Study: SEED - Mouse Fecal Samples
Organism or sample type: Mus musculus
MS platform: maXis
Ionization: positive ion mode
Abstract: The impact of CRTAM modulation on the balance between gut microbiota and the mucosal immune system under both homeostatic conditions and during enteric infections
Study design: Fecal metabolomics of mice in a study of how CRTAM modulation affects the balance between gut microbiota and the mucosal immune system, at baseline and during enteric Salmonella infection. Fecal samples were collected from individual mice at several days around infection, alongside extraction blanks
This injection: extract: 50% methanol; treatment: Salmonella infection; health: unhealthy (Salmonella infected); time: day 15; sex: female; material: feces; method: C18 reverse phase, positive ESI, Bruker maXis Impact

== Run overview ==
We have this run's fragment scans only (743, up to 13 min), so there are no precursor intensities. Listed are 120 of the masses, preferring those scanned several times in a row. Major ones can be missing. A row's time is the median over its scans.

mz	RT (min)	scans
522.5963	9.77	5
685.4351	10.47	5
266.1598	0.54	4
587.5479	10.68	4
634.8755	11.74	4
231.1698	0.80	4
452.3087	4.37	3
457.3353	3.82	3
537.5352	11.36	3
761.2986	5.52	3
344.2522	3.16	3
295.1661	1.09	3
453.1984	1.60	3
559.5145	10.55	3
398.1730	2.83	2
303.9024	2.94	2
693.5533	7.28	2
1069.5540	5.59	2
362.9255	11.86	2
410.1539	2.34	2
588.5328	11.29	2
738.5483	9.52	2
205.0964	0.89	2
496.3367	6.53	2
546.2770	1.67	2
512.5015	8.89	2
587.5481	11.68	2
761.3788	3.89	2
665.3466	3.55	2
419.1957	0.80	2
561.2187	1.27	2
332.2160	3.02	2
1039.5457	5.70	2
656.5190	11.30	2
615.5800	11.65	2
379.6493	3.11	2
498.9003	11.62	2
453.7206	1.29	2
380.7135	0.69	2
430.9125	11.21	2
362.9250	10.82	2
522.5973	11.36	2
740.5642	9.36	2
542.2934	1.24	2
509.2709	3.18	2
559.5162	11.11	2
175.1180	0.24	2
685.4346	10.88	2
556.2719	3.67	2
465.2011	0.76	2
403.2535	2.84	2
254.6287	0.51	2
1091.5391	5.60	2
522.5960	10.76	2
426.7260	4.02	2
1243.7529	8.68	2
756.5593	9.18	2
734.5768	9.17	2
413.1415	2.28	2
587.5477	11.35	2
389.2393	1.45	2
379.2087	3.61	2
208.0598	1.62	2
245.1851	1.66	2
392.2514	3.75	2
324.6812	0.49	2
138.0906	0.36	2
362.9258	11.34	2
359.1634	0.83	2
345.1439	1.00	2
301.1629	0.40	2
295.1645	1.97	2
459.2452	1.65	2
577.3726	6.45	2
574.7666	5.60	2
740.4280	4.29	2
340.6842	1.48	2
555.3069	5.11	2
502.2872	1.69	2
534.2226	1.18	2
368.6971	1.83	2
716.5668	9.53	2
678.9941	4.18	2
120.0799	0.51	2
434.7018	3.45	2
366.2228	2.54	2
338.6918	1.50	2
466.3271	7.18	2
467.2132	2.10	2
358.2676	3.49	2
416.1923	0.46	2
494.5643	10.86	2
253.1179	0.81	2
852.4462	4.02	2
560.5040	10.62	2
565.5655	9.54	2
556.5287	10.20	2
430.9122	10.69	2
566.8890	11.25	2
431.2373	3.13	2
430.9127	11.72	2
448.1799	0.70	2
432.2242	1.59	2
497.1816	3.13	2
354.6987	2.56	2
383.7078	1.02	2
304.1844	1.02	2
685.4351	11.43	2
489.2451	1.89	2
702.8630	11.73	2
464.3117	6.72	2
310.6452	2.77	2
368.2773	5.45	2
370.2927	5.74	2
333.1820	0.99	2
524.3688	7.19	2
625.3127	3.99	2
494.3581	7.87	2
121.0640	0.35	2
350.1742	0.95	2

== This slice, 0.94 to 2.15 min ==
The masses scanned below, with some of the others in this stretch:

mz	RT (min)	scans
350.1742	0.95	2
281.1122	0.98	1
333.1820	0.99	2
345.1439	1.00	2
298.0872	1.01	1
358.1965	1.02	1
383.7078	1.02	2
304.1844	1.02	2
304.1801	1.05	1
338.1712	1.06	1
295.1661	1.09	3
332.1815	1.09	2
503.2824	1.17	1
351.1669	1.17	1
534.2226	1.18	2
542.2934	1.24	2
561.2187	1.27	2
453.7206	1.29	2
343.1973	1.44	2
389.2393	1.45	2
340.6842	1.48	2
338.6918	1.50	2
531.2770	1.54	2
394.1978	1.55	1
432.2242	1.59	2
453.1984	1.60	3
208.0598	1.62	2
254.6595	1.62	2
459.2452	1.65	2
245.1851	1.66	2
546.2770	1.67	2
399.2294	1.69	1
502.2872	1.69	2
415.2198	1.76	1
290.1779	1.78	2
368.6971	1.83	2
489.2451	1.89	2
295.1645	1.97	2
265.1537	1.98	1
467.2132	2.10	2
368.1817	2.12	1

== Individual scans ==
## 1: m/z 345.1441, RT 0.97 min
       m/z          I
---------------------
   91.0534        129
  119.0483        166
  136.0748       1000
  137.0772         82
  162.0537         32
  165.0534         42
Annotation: Diagnostic: 136.0748 tyrosine immonium, 91.0534 benzyl/tropylium. C18H20N2O5, seen as [M+H]+. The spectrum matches Tyr-Tyr, NC(Cc1ccc(O)cc1)C(=O)NC(Cc1ccc(O)cc1)C(=O)O (MSI level 2). Belongs to Carboxylic acids and derivatives.

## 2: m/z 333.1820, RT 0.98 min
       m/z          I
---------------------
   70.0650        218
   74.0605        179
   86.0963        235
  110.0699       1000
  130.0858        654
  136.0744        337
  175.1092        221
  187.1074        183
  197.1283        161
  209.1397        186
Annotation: Low-mass fragments fit 130.0858 C6H12NO2+, 110.0699 C5H8N3+, 86.0963 C5H12N+, 74.0605 C3H8NO+, 70.0650 C4H8N+. Formula: undetermined. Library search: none.

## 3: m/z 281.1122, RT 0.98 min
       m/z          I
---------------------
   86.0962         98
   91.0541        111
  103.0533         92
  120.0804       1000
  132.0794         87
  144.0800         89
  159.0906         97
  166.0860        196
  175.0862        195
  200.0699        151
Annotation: Fragment formulas: 175.0862 C10H11N2O+, 166.0860 C9H12NO2+. Tentative: Asp-Phe (C13H16N2O5, [M+H]+), NC(CC(=O)O)C(=O)NC(Cc1ccccc1)C(=O)O, or a close isomer.

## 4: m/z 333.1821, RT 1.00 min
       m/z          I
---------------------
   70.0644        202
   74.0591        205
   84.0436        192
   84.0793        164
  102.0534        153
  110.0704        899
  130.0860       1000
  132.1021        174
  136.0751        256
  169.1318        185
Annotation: Low-mass fragments fit 130.0860 C6H12NO2+, 84.0793 C5H10N+, 84.0436 C4H6NO+, 74.0591 C3H8NO+, 70.0644 C4H8N+. Formula: undetermined. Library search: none.

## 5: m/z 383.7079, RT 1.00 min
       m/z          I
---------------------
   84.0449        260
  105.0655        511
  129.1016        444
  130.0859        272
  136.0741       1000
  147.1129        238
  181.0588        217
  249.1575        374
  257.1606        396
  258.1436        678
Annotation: Low-mass fragments fit 130.0859 C6H12NO2+, 84.0449 C4H6NO+. Formula: undetermined. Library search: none.

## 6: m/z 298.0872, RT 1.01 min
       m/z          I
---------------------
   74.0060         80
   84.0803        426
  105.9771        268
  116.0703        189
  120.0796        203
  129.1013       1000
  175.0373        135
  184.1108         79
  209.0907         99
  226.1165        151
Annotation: Low-mass fragments fit 116.0703 C5H10NO2+, 84.0803 C5H10N+. Formula: undetermined. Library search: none.

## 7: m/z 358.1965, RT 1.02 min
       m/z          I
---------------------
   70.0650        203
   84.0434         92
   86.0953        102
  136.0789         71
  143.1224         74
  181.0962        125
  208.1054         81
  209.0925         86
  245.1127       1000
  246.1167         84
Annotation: Ion C16H28N3O6+, likely [M+H]+ of C16H27N3O6; structure open. Confidence 0.73.
Candidates for C16H27N3O6 [M+H]+, with the chance of each: Ile-Pro-Glu, CCC(C)C(N)C(=O)N1CCCC1C(=O)NC(CCC(=O)O)C(=O)O (0.13) | Leu-Pro-Glu, CC(C)CC(N)C(=O)N1CCCC1C(=O)NC(CCC(=O)O)C(=O)O (0.07) | CCC(C)C(N)C(=O)N1CCCC1C(=O)NC(C(=O)O)C(C)C(=O)O (in silico) (0.03) | something else (0.77)

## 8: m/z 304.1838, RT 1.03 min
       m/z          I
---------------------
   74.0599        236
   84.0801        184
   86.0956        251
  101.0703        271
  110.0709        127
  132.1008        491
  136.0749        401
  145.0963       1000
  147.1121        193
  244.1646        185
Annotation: Ion C13H26N3O5+, likely [M+H]+ of C13H25N3O5; structure open. Confidence 0.88.
Candidates for C13H25N3O5 [M+H]+, with the chance of each: Thr-Ala-Leu, CC(C)CC(NC(=O)C(C)NC(=O)C(N)C(C)O)C(=O)O (0.10) | Thr-Ala-Ile, CCC(C)C(NC(=O)C(C)NC(=O)C(N)C(C)O)C(=O)O (0.10) | something else (0.80)

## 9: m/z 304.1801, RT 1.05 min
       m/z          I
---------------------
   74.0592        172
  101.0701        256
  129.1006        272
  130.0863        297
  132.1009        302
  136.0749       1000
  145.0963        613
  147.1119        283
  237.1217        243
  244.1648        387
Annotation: Low-mass fragments fit 130.0863 C6H12NO2+, 101.0701 C4H9N2O+, 74.0592 C3H8NO+. Formula: undetermined. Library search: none.

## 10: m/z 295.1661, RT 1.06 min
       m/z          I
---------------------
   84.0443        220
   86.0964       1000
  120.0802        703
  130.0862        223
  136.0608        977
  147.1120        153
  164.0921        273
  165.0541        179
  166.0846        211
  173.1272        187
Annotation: Fragments: 173.1272 C8H17N2O2+, 166.0846 C9H12NO2+, 165.0541 C9H9O3+, 130.0862 C6H12NO2+, 86.0964 C5H12N+, 84.0443 C4H6NO+. Tentatively H-Leu-Tyr-OH, CC(C)CC(N)C(=O)NC(Cc1ccc(O)cc1)C(=O)O or a related isomer (C15H22N2O4, [M+H]+). Confidence 0.64. Likely class: Carboxylic acids and derivatives.
Candidates for C15H22N2O4 [M+H]+, with the chance of each: H-Leu-Tyr-OH, CC(C)CC(N)C(=O)NC(Cc1ccc(O)cc1)C(=O)O (0.10) | Ile-Tyr, CCC(C)C(N)C(=O)NC(Cc1ccc(O)cc1)C(=O)O (0.04) | something else (0.86)

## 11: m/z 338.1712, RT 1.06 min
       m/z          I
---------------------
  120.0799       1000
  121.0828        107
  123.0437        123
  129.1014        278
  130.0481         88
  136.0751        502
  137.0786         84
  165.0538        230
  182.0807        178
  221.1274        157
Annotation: Fragments: 182.0807 C9H12NO3+, 165.0538 C9H9O3+, 136.0751 C8H10NO+, 129.1014 C6H13N2O+. Ion C16H24N3O5+, likely [M+H]+ of C16H23N3O5; structure open. Confidence 0.95.
Candidates for C16H23N3O5 [M+H]+, with the chance of each: Gly-Val-Tyr, CC(C)C(NC(=O)CN)C(=O)NC(Cc1ccc(O)cc1)C(=O)O (0.08) | Val-Gly-Tyr, CC(C)C(N)C(=O)NCC(=O)NC(Cc1ccc(O)cc1)C(=O)O (0.06) | something else (0.86)

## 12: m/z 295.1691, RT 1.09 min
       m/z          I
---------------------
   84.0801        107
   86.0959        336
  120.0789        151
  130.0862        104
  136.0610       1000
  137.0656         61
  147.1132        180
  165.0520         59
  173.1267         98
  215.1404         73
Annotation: Low-mass fragments fit 130.0862 C6H12NO2+, 86.0959 C5H12N+, 84.0801 C5H10N+. Formula: undetermined. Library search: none.

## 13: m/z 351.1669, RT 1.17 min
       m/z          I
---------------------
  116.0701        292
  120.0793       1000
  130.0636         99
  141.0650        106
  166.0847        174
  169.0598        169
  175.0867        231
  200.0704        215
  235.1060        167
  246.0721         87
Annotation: Low-mass fragments fit 130.0636 C9H8N+, 116.0701 C5H10NO2+. Formula: undetermined. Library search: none.

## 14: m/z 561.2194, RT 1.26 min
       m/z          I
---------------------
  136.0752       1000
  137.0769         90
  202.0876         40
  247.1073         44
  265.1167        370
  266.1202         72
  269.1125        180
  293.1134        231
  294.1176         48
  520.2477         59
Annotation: Fragments: 269.1125 C12H17N2O5+, 265.1167 C13H17N2O4+, 136.0752 C8H10NO+. Ion C26H33N4O10+, likely [M+H]+ of C26H32N4O10; structure open. Confidence 0.97. Likely class: Polypeptides.
Candidates for C26H32N4O10 [M+H]+, with the chance of each: NC(Cc1ccc(O)cc1)C(=O)NC(CCC(=O)O)C(=O)NC(Cc1ccc(O)cc1)C(=O)NC(CO)C(=O)O (in silico) (0.20) | something else (0.80)

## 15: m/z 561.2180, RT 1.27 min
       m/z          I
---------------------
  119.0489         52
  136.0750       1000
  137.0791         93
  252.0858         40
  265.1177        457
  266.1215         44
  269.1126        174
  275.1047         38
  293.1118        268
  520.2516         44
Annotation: Ion C26H33N4O10+, likely [M+H]+ of C26H32N4O10; structure open. Confidence 0.97.
Candidates for C26H32N4O10 [M+H]+, with the chance of each: NC(Cc1ccc(O)cc1)C(=O)NC(CCC(=O)O)C(=O)NC(Cc1ccc(O)cc1)C(=O)NC(CO)C(=O)O (in silico) (0.20) | something else (0.80)

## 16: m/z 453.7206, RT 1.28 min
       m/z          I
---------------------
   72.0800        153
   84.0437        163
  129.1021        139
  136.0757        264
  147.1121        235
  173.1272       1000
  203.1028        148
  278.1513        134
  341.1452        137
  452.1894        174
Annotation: Low-mass fragments fit 136.0757 C8H10NO+, 129.1021 C6H13N2O+, 84.0437 C4H6NO+, 72.0800 C4H10N+. Formula: undetermined. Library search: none.

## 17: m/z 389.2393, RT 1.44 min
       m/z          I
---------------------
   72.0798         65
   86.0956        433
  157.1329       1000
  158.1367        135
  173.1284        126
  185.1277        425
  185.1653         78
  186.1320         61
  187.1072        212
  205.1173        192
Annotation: Ion C17H33N4O6+, likely [M+H]+ of C17H32N4O6; structure open. Confidence 0.99. Likely class: Polypeptides.

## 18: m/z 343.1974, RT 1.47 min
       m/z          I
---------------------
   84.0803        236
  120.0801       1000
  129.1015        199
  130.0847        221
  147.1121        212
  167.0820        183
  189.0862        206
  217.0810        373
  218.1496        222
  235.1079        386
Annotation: Ion formula probably C15H27N4O5+. This spectrum alone may not be enough to confirm it. Confidence 0.64.

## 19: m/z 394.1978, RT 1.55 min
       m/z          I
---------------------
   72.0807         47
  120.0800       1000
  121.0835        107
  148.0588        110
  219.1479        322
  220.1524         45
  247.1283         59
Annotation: Peaks explained: 247.1283 C10H19N2O5+, 219.1479 C13H19N2O+, 148.0588 C5H10NO4+, 72.0807 C4H10N+. Ion C19H28N3O6+, likely [M+H]+ of C19H27N3O6; structure open. Confidence 0.95.
Candidates for C19H27N3O6 [M+H]+, with the chance of each: Phe-Val-Glu, CC(C)C(NC(=O)C(N)Cc1ccccc1)C(=O)NC(CCC(=O)O)C(=O)O (0.23) | Val-Phe-Glu, CC(C)C(N)C(=O)NC(Cc1ccccc1)C(=O)NC(CCC(=O)O)C(=O)O (0.05) | something else (0.72)

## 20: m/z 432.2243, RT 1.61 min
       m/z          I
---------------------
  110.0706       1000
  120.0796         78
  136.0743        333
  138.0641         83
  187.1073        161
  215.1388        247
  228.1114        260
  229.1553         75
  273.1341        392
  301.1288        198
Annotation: Fragment formulas: 136.0743 C8H10NO+, 110.0706 C5H8N3+. Tentatively CCC(C)C(NC(=O)C(Cc1ccc(O)cc1)NC(=O)C(N)Cc1cnc[nH]1)C(=O)O or a related isomer (C21H29N5O5, [M+H]+). Confidence 0.52. Likely class: Polypeptides.
Candidates for C21H29N5O5 [M+H]+, with the chance of each: CCC(C)C(NC(=O)C(Cc1ccc(O)cc1)NC(=O)C(N)Cc1cnc[nH]1)C(=O)O (0.06) | CC(C)CC(NC(=O)C(Cc1ccc(O)cc1)NC(=O)C(N)Cc1cnc[nH]1)C(=O)O (0.06) | something else (0.88)

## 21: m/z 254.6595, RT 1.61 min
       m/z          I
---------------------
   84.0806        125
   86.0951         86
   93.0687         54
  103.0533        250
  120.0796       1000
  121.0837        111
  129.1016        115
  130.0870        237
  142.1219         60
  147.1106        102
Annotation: Formula: undetermined. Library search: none.

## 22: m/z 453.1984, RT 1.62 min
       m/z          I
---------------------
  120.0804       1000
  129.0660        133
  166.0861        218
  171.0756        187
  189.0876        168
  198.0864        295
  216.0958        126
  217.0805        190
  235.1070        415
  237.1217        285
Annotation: Low-mass fragments fit 166.0861 C9H12NO2+. Formula: undetermined. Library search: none.

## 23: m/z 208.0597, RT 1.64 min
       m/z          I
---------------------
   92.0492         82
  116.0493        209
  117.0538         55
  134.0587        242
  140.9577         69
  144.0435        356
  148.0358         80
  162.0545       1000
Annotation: Assigned ions: 162.0545 C9H8NO2+, 144.0435 C9H6NO+, 134.0587 C8H8NO+. Ion C10H10NO4+, likely [M+H]+ of C10H9NO4; structure open. Confidence 0.99. Likely class: Indoles and derivatives.
Candidates for C10H9NO4 [M+H]+, with the chance of each: 2-(7-hydroxy-2-oxo-1,3-dihydroindol-3-yl)acetic acid, O=C(O)CC1C(=O)Nc2c(O)cccc21 (0.14) | 2-(6-hydroxy-2-oxo-1,3-dihydroindol-3-yl)acetic acid, O=C(O)CC1C(=O)Nc2cc(O)ccc21 (0.05) | 2-(5-hydroxy-2-oxo-1,3-dihydroindol-3-yl)acetic acid, O=C(O)CC1C(=O)Nc2ccc(O)cc21 (in silico) (0.03) | something else (0.78)

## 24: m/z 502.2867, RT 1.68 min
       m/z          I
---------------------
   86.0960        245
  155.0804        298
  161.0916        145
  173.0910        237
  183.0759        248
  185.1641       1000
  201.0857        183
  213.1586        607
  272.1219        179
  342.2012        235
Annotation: Assigned ions: 213.1586 C11H21N2O2+, 185.1641 C10H21N2O+, 155.0804 C7H11N2O2+. Ion C22H40N5O8+, likely [M+H]+ of C22H39N5O8; structure open. Confidence 0.97. Likely class: Polypeptides.

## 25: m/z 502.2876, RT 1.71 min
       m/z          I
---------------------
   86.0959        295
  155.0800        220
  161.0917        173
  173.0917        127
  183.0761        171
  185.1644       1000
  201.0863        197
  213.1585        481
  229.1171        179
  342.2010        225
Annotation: Assigned ions: 213.1585 C11H21N2O2+, 185.1644 C10H21N2O+. Ion C22H40N5O8+, likely [M+H]+ of C22H39N5O8; structure open. Confidence 0.97.

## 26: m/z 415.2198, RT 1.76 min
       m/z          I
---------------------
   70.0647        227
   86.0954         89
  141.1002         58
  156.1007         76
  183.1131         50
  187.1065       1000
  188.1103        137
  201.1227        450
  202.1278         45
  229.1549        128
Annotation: Peaks explained: 201.1227 C9H17N2O3+, 187.1065 C8H15N2O3+. Ion C18H31N4O7+, likely [M+H]+ of C18H30N4O7; structure open. Confidence 0.99. Likely class: Polypeptides.
Candidates for C18H30N4O7 [M+H]+, with the chance of each: CCC(C)C(NC(=O)C(N)CC(=O)O)C(=O)N1CCCC1C(=O)NC(C)C(=O)O (in silico) (0.08) | CC(C)CC(NC(=O)C(N)CC(=O)O)C(=O)N1CCCC1C(=O)NC(C)C(=O)O (in silico) (0.04) | something else (0.88)

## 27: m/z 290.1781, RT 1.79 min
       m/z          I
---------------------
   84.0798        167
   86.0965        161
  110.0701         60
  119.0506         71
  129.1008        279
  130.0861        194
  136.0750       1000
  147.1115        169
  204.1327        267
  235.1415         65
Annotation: Low-mass fragments fit 147.1115 C6H15N2O2+, 130.0861 C6H12NO2+, 86.0965 C5H12N+, 84.0798 C5H10N+. Formula candidates: C14H28NO3S+, score 0.17. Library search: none.

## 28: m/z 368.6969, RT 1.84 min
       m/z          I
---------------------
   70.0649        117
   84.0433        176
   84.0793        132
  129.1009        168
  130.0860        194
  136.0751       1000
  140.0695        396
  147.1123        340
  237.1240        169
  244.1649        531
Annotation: Low-mass fragments fit 136.0751 C8H10NO+, 130.0860 C6H12NO2+, 84.0793 C5H10N+, 84.0433 C4H6NO+, 70.0649 C4H8N+. Formula: undetermined. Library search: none.

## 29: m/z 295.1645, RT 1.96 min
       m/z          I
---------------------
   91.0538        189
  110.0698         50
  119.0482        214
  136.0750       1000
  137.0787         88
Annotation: Fragments: 136.0750 C8H10NO+, 119.0482 C8H7O+. [M+H]+ of C15H22N2O4: H-Tyr-Leu-OH, CC(C)CC(NC(=O)C(N)Cc1ccc(O)cc1)C(=O)O, or an isomer much like it. Confidence 0.95. Likely class: Carboxylic acids and derivatives.
Candidates for C15H22N2O4 [M+H]+, with the chance of each: H-Tyr-Leu-OH, CC(C)CC(NC(=O)C(N)Cc1ccc(O)cc1)C(=O)O (0.41) | H-Tyr-Ile-OH, CCC(C)C(NC(=O)C(N)Cc1ccc(O)cc1)C(=O)O (0.09) | something else (0.50)

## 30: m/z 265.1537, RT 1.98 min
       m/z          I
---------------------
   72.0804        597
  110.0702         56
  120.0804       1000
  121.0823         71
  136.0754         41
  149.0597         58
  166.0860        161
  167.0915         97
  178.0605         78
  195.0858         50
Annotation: Assigned product ions: 166.0860 C9H12NO2+, 136.0754 C8H10NO+, 72.0804 C4H10N+. Ion C14H21N2O3+, likely [M+H]+ of C14H20N2O3; structure open. Confidence 0.98.
Candidates for C14H20N2O3 [M+H]+, with the chance of each: Valylphenylalanine, CC(C)C(N)C(=O)NC(Cc1ccccc1)C(=O)O (0.10) | something else (0.90)

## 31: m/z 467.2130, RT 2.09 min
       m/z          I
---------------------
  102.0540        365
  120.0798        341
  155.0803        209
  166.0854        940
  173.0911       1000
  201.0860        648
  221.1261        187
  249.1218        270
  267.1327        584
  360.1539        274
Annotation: Assigned product ions: 267.1327 C13H19N2O4+, 201.0860 C8H13N2O4+, 173.0911 C7H13N2O3+, 166.0854 C9H12NO2+. Ion C21H31N4O8+, likely [M+H]+ of C21H30N4O8; structure open. Confidence 0.99. Likely class: Polypeptides.
Candidates for C21H30N4O8 [M+H]+, with the chance of each: CC(N)C(=O)NC(CCC(=O)O)C(=O)NC(C(=O)NC(Cc1ccccc1)C(=O)O)C(C)O (0.22) | something else (0.78)

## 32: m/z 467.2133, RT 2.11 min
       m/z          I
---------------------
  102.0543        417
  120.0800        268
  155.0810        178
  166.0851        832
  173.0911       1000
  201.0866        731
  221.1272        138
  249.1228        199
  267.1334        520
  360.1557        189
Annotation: Assigned product ions: 267.1334 C13H19N2O4+, 201.0866 C8H13N2O4+, 173.0911 C7H13N2O3+, 166.0851 C9H12NO2+. Ion C21H31N4O8+, likely [M+H]+ of C21H30N4O8; structure open. Confidence 1.00.
Candidates for C21H30N4O8 [M+H]+, with the chance of each: CC(N)C(=O)NC(CCC(=O)O)C(=O)NC(C(=O)NC(Cc1ccccc1)C(=O)O)C(C)O (0.22) | something else (0.78)

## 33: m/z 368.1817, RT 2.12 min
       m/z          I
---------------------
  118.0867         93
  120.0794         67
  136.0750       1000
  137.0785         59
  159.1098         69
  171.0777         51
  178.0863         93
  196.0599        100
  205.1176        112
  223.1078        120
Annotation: Fragments: 205.1176 C8H17N2O4+, 196.0599 C9H10NO4+, 136.0750 C8H10NO+. Ion C17H26N3O6+, likely [M+H]+ of C17H25N3O6; structure open. Confidence 0.89.
Candidates for C17H25N3O6 [M+H]+, with the chance of each: Ser-Tyr-Val, CC(C)C(NC(=O)C(Cc1ccc(O)cc1)NC(=O)C(N)CO)C(=O)O (0.46) | Tyr-Ser-Val, CC(C)C(NC(=O)C(CO)NC(=O)C(N)Cc1ccc(O)cc1)C(=O)O (0.30) | something else (0.24)

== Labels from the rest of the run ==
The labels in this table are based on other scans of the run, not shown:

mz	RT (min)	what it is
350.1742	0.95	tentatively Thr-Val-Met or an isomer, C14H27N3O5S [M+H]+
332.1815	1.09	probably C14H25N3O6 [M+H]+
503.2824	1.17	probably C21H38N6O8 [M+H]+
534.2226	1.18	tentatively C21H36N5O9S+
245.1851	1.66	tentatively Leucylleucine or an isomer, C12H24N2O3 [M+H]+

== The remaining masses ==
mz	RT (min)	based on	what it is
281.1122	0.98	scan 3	tentatively Asp-Phe or an isomer, C13H16N2O5 [M+H]+
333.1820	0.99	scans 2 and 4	unknown
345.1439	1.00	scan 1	putatively Tyr-Tyr, C18H20N2O5 [M+H]+
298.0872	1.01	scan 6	unknown
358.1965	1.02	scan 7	probably C16H27N3O6 [M+H]+
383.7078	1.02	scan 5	unknown
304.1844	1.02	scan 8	probably C13H25N3O5 [M+H]+
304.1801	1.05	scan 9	unknown
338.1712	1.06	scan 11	probably C16H23N3O5 [M+H]+
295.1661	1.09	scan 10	tentatively H-Leu-Tyr-OH or an isomer, C15H22N2O4 [M+H]+
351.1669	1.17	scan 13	unknown
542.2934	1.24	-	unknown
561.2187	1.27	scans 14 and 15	probably C26H32N4O10 [M+H]+
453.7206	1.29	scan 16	unknown
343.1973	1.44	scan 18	tentatively C15H27N4O5+
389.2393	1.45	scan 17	probably C17H32N4O6 [M+H]+
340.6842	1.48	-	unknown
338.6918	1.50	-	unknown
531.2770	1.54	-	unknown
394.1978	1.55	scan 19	probably C19H27N3O6 [M+H]+
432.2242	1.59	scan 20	tentatively CCC(C)C(NC(=O)C(Cc1ccc(O)cc1)NC(=O)C(N)Cc1cnc[nH]1)C(=O)O or an isomer, C21H29N5O5 [M+H]+
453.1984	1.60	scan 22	unknown
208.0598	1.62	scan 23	probably C10H9NO4 [M+H]+
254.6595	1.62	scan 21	unknown
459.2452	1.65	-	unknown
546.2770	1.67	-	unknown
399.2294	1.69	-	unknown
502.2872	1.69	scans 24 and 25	probably C22H39N5O8 [M+H]+
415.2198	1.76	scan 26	probably C18H30N4O7 [M+H]+
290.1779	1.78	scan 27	unknown
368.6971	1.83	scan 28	unknown
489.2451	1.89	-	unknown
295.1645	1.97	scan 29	H-Tyr-Leu-OH or an isomer, C15H22N2O4 [M+H]+
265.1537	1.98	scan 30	probably C14H20N2O3 [M+H]+
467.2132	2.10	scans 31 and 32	probably C21H30N4O8 [M+H]+
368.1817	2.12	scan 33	probably C17H25N3O6 [M+H]+